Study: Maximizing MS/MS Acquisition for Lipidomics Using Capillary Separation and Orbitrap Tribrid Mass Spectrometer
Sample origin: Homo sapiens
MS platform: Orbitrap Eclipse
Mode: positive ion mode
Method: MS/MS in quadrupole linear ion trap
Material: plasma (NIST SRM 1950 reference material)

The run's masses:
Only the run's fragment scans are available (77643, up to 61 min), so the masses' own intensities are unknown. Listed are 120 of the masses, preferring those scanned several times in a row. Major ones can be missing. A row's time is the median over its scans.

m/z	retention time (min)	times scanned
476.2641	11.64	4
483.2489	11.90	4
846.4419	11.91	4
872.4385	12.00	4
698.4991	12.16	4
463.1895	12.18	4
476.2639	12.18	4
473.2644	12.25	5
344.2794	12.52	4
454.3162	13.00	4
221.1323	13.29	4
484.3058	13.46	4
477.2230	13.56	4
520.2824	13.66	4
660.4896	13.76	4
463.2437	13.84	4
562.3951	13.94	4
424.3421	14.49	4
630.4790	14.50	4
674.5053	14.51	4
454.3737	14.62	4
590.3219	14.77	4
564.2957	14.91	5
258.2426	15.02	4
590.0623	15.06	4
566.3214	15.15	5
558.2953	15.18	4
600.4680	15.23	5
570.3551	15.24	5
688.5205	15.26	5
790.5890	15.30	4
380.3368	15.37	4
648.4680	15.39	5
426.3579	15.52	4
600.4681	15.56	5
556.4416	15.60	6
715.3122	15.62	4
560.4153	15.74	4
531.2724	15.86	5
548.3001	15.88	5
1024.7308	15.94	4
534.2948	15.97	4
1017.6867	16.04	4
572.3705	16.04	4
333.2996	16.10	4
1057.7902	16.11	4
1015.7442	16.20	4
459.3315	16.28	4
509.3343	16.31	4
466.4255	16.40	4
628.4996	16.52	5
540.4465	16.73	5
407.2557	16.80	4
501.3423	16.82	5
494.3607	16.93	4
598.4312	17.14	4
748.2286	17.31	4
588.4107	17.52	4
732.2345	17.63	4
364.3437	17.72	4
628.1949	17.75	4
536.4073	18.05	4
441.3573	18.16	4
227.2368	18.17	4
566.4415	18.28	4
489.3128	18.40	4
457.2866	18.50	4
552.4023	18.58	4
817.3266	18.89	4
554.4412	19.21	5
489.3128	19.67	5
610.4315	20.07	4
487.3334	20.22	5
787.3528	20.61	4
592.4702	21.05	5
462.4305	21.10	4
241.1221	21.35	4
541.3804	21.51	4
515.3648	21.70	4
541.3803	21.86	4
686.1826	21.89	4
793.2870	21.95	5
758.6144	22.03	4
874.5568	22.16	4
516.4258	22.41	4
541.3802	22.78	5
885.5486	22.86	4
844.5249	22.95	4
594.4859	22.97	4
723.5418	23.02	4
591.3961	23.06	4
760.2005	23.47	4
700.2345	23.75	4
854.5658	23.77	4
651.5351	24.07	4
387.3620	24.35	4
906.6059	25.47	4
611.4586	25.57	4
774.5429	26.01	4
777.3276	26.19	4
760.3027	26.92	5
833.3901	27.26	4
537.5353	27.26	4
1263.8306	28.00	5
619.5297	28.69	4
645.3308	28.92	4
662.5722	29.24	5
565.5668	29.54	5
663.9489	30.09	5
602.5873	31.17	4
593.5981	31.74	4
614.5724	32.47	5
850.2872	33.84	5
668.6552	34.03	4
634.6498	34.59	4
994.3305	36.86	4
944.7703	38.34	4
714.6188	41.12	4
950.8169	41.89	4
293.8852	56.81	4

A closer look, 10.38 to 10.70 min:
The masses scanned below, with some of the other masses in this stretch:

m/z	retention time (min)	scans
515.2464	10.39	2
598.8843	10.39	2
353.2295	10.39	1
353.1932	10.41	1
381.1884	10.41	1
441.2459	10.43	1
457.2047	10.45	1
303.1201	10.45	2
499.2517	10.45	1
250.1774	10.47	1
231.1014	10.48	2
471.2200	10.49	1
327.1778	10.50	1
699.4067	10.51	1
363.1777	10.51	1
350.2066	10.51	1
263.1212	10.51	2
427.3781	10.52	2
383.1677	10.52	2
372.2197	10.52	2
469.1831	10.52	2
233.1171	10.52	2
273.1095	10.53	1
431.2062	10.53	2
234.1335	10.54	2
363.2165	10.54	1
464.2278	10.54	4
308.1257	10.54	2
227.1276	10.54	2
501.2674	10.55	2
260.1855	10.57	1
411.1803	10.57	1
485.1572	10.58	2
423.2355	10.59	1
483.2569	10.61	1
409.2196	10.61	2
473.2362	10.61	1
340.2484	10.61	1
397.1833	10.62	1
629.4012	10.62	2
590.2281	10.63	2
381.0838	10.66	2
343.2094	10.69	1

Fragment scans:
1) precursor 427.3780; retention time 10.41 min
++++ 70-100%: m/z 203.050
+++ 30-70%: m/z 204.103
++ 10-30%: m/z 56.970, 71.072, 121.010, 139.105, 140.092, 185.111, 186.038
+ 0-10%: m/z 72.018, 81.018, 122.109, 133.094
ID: The ion is C26H51O4+. A better scan would help confirm this. Much of the strong signal is not assigned to this ion.

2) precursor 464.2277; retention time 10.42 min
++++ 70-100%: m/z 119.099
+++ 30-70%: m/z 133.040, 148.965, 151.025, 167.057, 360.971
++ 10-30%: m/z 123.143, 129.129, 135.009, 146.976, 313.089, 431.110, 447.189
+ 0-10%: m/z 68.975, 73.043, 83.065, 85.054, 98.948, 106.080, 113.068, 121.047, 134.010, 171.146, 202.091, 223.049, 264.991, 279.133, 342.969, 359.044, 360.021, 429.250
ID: The ion is C24H34NO8+. A better scan would help confirm this. Much of the strong signal is not assigned to this ion.

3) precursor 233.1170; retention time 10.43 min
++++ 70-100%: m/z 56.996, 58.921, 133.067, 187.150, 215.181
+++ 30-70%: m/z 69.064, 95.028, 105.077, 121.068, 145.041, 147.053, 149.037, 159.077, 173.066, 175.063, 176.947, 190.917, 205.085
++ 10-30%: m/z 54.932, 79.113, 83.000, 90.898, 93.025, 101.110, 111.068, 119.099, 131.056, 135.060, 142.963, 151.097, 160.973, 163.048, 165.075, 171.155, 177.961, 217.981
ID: Mass differences fit C2H4 to 205.085.

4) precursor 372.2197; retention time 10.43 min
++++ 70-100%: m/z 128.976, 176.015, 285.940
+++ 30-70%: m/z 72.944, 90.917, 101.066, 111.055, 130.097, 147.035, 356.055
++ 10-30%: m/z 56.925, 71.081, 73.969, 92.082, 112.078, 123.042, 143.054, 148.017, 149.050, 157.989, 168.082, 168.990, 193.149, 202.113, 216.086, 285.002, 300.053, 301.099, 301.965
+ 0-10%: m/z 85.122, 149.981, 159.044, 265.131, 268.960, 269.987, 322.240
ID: No confident match or formula.

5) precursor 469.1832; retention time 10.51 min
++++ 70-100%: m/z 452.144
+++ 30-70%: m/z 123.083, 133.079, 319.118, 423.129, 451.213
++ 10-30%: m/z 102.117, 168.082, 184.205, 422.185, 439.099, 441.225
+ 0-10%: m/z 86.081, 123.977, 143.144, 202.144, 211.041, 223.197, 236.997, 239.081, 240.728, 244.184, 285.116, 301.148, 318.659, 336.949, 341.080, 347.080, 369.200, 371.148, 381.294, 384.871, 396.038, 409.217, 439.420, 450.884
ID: Tentative composition C24H30NaO8+. This ion alone may not settle the call.

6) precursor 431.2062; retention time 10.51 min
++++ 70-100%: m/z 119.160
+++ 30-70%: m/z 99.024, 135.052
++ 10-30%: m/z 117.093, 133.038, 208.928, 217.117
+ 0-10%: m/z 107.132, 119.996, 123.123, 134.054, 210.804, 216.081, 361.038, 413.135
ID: The ion is C24H31O7+. A better scan would help confirm this. Much of the strong signal is not assigned to this ion.

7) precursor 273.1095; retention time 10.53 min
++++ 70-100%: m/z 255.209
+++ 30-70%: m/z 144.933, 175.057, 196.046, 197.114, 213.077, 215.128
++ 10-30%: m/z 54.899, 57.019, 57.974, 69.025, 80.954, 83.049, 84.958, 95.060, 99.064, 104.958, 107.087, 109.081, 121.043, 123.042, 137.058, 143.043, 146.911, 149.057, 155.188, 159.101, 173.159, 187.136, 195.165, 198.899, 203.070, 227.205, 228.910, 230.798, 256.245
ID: Not annotated.

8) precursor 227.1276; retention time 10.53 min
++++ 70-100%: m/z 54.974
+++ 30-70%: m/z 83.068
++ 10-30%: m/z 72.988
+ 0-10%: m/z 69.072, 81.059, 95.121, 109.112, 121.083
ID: The ion is C12H19O4+. A better scan would help confirm this. Much of the strong signal is not assigned to this ion.

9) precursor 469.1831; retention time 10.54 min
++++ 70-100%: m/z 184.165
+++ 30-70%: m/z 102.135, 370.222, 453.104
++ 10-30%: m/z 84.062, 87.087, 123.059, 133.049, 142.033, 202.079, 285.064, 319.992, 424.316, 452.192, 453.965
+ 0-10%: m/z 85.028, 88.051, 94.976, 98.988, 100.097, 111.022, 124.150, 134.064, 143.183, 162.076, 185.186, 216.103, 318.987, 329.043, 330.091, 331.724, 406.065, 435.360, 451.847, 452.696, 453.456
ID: Tentative composition C24H30NaO8+. This ion alone may not settle the call. Much of the strong signal is not assigned to this ion.

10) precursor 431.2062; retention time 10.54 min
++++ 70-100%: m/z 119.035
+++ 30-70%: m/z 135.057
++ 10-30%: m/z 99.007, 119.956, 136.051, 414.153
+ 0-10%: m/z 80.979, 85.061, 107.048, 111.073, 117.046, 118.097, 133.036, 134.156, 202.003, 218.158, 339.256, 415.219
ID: The ion is C24H31O7+. A better scan would help confirm this.

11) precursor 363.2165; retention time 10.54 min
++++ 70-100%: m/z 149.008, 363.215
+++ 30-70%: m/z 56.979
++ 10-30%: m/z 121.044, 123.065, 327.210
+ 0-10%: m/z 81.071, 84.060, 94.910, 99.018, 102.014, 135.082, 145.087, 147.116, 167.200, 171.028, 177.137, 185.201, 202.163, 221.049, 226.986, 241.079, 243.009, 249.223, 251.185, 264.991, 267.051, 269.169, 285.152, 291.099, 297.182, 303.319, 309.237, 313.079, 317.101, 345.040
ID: The ion is C21H31O5+. A better scan would help confirm this. Much of the strong signal is not assigned to this ion.

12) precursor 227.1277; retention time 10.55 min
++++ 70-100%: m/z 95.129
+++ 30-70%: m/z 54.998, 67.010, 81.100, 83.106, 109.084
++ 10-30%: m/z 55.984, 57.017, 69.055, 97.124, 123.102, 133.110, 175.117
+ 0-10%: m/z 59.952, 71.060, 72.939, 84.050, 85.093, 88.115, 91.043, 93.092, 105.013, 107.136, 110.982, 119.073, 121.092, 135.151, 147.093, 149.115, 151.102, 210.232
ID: The ion is C12H19O4+. A better scan would help confirm this. Much of the strong signal is not assigned to this ion.

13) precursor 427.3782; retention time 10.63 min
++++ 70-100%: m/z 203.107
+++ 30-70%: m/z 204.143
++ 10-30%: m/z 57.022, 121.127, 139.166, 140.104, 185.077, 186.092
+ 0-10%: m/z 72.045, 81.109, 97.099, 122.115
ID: Tentative composition C26H51O4+. Much of the strong signal is not assigned to this ion.

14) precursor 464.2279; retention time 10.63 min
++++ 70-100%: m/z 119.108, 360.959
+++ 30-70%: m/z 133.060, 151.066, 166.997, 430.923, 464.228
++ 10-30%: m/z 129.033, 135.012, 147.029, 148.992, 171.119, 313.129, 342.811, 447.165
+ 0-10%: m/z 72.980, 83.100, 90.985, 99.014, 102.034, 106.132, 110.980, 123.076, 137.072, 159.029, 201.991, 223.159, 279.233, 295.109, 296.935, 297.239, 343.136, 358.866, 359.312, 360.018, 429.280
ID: Tentative composition C24H34NO8+. This ion alone may not settle the call. Much of the strong signal is not assigned to this ion.

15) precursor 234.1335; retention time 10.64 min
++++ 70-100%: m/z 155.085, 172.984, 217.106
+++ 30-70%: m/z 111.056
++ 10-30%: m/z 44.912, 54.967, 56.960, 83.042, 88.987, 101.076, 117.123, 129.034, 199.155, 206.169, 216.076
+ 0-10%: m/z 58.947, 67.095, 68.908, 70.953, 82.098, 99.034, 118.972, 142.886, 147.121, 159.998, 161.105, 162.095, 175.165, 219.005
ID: Tentative composition C10H20NO5+. Much of the strong signal is not assigned to this ion.

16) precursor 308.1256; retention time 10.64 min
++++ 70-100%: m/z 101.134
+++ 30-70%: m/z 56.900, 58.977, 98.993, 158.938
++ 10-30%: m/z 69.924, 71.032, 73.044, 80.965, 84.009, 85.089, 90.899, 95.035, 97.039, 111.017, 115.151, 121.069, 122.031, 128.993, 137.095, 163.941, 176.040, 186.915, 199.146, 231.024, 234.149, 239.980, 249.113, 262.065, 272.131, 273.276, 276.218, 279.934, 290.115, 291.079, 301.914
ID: The ion is C17H19NNaO3+. This ion alone may not settle the call.

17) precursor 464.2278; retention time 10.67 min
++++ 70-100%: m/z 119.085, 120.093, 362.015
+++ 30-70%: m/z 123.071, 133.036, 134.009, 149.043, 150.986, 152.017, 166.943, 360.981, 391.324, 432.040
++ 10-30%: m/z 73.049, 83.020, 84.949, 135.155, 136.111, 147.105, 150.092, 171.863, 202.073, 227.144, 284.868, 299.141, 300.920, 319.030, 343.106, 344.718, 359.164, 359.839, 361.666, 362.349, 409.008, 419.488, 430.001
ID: Not annotated.

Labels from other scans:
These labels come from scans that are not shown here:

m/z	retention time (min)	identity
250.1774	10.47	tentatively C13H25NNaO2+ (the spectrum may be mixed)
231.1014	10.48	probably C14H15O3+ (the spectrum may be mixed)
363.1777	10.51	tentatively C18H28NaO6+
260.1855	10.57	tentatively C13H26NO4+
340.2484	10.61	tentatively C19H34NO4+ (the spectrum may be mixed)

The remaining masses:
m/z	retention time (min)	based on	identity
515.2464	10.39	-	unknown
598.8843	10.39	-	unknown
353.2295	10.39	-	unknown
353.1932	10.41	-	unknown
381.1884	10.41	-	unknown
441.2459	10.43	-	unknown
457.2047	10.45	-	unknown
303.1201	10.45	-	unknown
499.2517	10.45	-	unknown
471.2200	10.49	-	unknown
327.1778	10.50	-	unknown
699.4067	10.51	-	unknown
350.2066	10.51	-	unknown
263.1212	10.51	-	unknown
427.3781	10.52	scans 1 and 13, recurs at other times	probably C26H51O4+ (the spectrum may be mixed) (perhaps background, or a peak's tail)
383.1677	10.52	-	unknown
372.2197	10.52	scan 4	unknown
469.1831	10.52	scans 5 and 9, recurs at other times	tentatively C24H30NaO8+ (perhaps background, or a peak's tail)
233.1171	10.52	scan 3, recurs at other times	unknown (perhaps background, or a peak's tail)
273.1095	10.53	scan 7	unknown
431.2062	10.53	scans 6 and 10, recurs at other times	probably C24H31O7+ (the spectrum may be mixed) (perhaps background, or a peak's tail)
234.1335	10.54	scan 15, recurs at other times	tentatively C10H20NO5+ (the spectrum may be mixed) (perhaps background, or a peak's tail)
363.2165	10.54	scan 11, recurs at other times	probably C21H31O5+ (the spectrum may be mixed) (perhaps background, or a peak's tail)
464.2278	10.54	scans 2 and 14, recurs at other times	probably C24H34NO8+ (the spectrum may be mixed) (perhaps background, or a peak's tail)
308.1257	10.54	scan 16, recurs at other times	probably C17H19NNaO3+ (perhaps background, or a peak's tail)
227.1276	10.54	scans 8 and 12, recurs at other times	probably C12H19O4+ (the spectrum may be mixed) (perhaps background, or a peak's tail)
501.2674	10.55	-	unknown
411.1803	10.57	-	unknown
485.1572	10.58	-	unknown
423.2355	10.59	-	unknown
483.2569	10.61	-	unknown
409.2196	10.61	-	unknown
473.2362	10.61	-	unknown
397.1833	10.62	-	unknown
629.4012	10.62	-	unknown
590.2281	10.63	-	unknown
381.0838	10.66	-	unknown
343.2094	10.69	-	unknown